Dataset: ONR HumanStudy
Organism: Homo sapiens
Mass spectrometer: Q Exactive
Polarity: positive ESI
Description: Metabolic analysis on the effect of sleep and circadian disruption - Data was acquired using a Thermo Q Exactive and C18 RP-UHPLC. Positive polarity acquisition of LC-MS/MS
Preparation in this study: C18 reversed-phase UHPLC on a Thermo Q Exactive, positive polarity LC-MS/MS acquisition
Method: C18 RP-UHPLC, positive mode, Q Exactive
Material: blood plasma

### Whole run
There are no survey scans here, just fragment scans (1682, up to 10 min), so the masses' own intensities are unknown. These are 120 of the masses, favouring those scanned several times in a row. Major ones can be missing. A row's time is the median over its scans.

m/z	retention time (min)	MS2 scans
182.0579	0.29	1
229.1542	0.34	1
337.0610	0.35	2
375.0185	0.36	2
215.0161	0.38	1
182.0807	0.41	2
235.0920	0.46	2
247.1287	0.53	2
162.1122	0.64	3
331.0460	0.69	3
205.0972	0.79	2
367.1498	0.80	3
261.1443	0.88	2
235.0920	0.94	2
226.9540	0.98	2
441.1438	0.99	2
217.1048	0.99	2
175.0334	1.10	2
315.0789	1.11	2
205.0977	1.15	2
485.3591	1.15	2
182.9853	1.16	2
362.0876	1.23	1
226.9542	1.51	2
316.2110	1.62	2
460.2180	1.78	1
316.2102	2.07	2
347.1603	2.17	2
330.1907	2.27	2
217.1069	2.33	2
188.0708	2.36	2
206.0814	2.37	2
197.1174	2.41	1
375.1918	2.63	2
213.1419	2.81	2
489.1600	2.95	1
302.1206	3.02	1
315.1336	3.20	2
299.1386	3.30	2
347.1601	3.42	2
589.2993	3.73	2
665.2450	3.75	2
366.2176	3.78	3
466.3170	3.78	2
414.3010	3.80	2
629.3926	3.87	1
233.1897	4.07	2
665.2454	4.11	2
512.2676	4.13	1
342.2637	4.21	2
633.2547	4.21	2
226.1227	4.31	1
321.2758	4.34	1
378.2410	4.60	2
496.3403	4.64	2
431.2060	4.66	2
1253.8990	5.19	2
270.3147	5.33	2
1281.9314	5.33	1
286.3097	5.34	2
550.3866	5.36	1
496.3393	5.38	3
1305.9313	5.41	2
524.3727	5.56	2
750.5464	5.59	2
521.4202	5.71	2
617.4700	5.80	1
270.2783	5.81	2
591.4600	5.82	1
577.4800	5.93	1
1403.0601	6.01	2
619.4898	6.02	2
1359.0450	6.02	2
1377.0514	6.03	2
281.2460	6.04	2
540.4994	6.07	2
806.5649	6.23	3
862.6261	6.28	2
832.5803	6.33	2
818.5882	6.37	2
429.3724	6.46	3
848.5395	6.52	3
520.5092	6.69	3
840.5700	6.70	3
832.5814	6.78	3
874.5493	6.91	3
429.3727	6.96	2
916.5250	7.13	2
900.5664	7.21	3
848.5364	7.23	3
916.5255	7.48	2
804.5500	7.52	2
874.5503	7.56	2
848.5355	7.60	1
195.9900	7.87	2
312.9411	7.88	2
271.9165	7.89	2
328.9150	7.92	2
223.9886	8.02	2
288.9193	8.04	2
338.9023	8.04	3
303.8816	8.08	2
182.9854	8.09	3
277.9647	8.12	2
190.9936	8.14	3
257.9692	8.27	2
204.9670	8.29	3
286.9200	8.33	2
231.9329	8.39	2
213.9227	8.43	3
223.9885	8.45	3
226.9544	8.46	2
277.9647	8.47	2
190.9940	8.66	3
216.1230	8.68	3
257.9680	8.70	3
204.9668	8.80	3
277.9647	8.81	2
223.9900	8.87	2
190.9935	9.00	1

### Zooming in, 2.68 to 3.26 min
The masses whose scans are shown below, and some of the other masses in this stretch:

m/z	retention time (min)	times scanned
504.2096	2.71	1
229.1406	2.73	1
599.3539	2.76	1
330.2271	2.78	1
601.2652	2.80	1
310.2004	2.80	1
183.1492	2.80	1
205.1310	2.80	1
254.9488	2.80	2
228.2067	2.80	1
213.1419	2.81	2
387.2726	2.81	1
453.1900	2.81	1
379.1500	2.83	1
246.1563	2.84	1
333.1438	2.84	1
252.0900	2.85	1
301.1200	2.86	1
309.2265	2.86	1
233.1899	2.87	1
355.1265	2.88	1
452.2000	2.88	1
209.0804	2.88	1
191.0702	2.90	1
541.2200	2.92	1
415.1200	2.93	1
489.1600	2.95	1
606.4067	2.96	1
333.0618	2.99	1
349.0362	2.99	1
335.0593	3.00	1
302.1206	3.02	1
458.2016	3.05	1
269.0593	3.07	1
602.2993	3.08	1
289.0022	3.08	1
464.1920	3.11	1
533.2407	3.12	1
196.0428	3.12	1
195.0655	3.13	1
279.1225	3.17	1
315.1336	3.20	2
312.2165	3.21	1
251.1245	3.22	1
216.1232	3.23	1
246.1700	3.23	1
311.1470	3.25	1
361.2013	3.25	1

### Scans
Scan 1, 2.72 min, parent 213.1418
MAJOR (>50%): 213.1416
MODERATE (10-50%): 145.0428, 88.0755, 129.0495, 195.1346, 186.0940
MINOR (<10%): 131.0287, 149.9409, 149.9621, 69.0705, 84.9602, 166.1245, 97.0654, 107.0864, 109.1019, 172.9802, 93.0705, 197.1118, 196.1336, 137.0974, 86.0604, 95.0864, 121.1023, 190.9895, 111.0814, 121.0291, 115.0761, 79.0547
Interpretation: By mass alone: 109.1019 C8H13+, 107.0864 C8H11+, 95.0864 C7H11+, 93.0705 C7H9+, 79.0547 C6H7+, 69.0705 C5H9+.

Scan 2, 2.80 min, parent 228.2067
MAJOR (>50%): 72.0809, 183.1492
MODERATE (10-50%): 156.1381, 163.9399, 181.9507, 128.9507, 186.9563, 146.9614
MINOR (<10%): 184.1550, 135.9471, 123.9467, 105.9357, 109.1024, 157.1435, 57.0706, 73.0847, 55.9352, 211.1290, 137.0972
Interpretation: Best ion formula, uncertain: C12H26N3O+. A better scan would help confirm this. (p = 0.90).
Peak assignments:
183.1492 C10H19N2O+
156.1381 C9H18NO+
72.0809 C4H10N+
57.0706 C4H9+

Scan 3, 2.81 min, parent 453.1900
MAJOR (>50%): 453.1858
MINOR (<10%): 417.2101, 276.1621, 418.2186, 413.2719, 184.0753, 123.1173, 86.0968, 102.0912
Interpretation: By mass alone: 123.1173 C9H15+, 86.0968 C5H12N+.

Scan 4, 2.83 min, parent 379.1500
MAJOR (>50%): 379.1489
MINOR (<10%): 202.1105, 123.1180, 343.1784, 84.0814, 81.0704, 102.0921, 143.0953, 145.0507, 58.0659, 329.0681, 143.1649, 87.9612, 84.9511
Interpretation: By mass alone: 102.0921 C5H12NO+, 84.0814 C5H10N+, 81.0704 C6H9+, 58.0659 C3H8N+.

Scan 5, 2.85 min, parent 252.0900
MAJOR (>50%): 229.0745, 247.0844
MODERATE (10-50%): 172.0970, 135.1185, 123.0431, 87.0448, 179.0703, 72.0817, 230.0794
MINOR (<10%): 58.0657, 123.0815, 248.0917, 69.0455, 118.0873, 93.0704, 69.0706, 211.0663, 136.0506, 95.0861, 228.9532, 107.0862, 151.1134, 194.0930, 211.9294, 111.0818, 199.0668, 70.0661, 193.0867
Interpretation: By mass alone: 172.0970 C8H14NO3+, 107.0862 C8H11+, 95.0861 C7H11+, 93.0704 C7H9+, 87.0448 C4H7O2+, 69.0706 C5H9+, 69.0455 C3H5N2+, 58.0657 C3H8N+.

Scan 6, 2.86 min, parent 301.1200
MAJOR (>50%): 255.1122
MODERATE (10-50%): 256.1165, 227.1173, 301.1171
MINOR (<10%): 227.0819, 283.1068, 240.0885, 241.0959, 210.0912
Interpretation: Likely formula C16H16N2O4 ([M+H]+, ion C16H17N2O4+). (p = 0.89).
Peak assignments:
301.1171 C16H17N2O4+ precursor
283.1068 C16H15N2O3+
255.1122 C15H15N2O2+
241.0959 C14H13N2O2+
227.1173 C14H15N2O+
227.0819 C13H11N2O2+

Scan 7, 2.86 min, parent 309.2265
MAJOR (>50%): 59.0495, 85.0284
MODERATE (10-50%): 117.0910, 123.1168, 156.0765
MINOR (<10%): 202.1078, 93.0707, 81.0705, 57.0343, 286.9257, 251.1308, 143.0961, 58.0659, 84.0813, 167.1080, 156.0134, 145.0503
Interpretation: Tentatively PPG (5), CC(O)COC(C)COC(C)COC(C)COC(C)CO (C15H32O6, [M+H]+). (p = 0.58).
Peak assignments:
123.1168 C9H15+
117.0910 C6H13O2+
93.0707 C7H9+
85.0284 C4H5O2+
81.0705 C6H9+
59.0495 C3H7O+
57.0343 C3H5O+
Structure candidates for C15H32O6 [M+H]+, most likely first:
58% PPG (5), CC(O)COC(C)COC(C)COC(C)COC(C)CO
3% CC(O)COCC(C)OC(C)COCC(C)OC(C)CO
39% other

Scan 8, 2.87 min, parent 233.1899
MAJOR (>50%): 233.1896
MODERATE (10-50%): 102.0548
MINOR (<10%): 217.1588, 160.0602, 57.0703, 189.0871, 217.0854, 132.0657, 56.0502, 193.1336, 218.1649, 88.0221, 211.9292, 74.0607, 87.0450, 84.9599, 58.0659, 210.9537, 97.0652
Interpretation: Best ion formula, uncertain: C16H25O+. The call may need more than this one scan.

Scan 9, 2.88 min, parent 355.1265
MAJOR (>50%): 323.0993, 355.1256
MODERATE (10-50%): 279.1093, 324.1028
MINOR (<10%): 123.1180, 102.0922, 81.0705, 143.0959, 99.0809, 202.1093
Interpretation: Likely formula C17H20N2O5 ([M+Na]+, ion C17H20N2NaO5+). (p = 0.72).
Peak assignments:
355.1256 C17H20N2NaO5+ precursor
323.0993 C16H16N2NaO4+
279.1093 C15H16N2NaO2+
102.0922 C5H12NO+
99.0809 C6H11O+
81.0705 C6H9+

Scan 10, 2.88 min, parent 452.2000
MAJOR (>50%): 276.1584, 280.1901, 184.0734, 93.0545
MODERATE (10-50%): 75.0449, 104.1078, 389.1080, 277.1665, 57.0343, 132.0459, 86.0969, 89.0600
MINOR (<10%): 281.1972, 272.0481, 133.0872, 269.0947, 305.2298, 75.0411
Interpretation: By mass alone: 104.1078 C5H14NO+, 93.0545 C3H9O3+, 89.0600 C4H9O2+, 86.0969 C5H12N+, 75.0449 C3H7O2+, 57.0343 C3H5O+.

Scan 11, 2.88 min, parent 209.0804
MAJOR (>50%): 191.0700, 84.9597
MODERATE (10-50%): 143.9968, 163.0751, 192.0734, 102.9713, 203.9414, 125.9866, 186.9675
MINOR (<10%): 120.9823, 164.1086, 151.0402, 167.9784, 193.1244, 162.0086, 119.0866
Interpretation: Composition C11H13O4+; not identified further. A better scan would help confirm this. Some main peaks are unassigned, so the spectrum may be mixed.

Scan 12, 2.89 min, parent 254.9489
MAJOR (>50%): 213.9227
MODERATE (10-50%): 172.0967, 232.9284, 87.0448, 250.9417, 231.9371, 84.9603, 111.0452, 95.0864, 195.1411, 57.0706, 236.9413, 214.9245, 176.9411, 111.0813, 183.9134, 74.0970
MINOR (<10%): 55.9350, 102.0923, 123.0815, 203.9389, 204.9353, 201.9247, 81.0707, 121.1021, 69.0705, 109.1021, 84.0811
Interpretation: Reads as inorganic or metal-containing ion. A better scan would help confirm this. (p = 0.78)

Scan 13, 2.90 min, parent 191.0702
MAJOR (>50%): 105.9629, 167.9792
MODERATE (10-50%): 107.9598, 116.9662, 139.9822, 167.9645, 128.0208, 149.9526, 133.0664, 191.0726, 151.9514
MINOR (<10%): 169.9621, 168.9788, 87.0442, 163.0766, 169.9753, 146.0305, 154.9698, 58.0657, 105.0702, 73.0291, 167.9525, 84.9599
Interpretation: Best ion formula, uncertain: C11H11O3+. This ion alone may not settle the call. Some main peaks are unassigned, so the spectrum may be mixed.

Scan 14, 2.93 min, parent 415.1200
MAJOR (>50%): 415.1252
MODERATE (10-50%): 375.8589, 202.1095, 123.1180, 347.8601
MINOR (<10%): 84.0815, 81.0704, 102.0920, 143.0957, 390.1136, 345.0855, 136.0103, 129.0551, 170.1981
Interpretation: By mass alone: 129.0551 C6H9O3+, 102.0920 C5H12NO+, 84.0815 C5H10N+, 81.0704 C6H9+.

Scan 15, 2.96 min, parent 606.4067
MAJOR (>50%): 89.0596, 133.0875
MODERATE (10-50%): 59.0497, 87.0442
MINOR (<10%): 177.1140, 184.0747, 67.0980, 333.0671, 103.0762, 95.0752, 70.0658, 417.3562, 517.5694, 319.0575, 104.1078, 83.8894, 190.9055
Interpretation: Likely formula C27H56O13 ([M+NH4]+, ion C27H60NO13+). (p = 0.95). Likely class: Organooxygen compounds.
Peak assignments:
417.3562 C24H49O5+
184.0747 C12H10NO+
103.0762 C5H11O2+
89.0596 C4H9O2+
87.0442 C4H7O2+
59.0497 C3H7O+

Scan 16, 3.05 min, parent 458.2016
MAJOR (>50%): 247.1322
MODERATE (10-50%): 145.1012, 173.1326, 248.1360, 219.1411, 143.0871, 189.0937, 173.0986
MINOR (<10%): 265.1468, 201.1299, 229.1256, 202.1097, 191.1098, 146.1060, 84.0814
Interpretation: By mass alone: 173.1326 C13H17+, 145.1012 C11H13+.

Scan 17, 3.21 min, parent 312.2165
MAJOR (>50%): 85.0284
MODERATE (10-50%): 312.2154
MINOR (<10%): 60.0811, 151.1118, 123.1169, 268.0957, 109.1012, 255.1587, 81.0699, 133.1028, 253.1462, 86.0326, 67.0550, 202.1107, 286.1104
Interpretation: Composition C17H30NO4+; not identified further. (p = 1.00).
Peak assignments:
312.2154 C17H30NO4+ precursor
255.1587 C14H23O4+
151.1118 C10H15O+
123.1169 C9H15+
109.1012 C8H13+
85.0284 C4H5O2+
81.0699 C6H9+
60.0811 C3H10N+

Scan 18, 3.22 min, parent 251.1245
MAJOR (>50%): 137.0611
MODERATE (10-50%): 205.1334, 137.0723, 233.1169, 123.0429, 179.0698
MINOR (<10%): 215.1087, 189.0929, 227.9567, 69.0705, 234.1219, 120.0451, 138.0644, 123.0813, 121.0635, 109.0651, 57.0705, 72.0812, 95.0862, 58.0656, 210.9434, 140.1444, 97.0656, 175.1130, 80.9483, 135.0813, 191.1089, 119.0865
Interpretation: By mass alone: 123.0813 C8H11O+, 109.0651 C7H9O+, 95.0862 C7H11+, 72.0812 C4H10N+, 69.0705 C5H9+, 57.0705 C4H9+.

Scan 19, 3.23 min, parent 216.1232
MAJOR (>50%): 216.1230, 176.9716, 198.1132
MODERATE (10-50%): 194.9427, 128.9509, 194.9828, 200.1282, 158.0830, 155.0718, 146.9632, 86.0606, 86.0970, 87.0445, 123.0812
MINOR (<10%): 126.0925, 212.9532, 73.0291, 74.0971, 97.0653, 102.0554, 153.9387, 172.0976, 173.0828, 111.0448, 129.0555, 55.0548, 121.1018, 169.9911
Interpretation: Best ion formula, uncertain: C10H18NO4+. A better scan would help confirm this.

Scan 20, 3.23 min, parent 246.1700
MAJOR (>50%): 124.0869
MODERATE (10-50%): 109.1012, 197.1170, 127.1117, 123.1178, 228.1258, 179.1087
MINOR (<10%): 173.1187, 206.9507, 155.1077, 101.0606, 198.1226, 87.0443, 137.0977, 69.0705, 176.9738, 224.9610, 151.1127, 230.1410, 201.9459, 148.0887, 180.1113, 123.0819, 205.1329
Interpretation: Composition C12H24NO4+; not identified further. A better scan would help confirm this.

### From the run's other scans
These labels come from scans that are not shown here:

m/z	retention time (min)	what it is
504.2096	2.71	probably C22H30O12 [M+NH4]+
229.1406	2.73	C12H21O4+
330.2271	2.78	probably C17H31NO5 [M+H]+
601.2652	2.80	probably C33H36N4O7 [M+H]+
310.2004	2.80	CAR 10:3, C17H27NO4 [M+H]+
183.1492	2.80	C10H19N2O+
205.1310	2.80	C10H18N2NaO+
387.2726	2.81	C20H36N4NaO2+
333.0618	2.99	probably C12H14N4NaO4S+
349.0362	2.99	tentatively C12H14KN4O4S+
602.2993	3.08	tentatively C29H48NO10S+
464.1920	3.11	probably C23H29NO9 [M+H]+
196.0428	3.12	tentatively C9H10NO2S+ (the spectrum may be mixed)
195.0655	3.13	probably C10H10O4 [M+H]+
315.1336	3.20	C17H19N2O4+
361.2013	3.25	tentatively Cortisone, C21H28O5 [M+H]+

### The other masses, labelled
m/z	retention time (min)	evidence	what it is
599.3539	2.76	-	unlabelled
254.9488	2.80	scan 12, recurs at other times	probably an inorganic or metal-containing ion (perhaps background, or a peak's tail)
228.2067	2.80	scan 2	tentatively C12H26N3O+
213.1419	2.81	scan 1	unlabelled
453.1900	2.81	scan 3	unlabelled
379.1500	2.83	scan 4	unlabelled
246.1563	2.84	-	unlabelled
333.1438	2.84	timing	probably [M+H]+ of the molecule that gives 355.1265 (C17H20N2O5)
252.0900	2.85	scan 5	unlabelled
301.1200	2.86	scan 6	probably C16H16N2O4 [M+H]+
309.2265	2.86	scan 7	tentatively PPG (5), C15H32O6 [M+H]+, usually a lab contaminant
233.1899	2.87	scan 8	tentatively C16H25O+
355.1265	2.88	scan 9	probably C17H20N2O5 [M+Na]+
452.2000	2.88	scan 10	unlabelled
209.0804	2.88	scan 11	probably C11H13O4+ (the spectrum may be mixed)
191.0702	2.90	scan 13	tentatively C11H11O3+ (the spectrum may be mixed)
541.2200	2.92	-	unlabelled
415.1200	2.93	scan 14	unlabelled
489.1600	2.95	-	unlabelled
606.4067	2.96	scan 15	probably C27H56O13 [M+NH4]+
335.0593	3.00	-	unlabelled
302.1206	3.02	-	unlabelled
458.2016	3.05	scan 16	unlabelled
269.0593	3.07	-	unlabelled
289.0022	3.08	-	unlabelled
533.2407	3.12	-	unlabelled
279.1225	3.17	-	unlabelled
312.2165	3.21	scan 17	C17H30NO4+
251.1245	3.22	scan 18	unlabelled
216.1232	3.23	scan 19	tentatively C10H18NO4+
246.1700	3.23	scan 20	probably C12H24NO4+
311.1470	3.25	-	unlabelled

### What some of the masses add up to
- At 2.88 min, 2 masses probably come from one molecule, C17H20N2O5: 355.1265 [M+Na]+ and 333.1438 [M+H]+.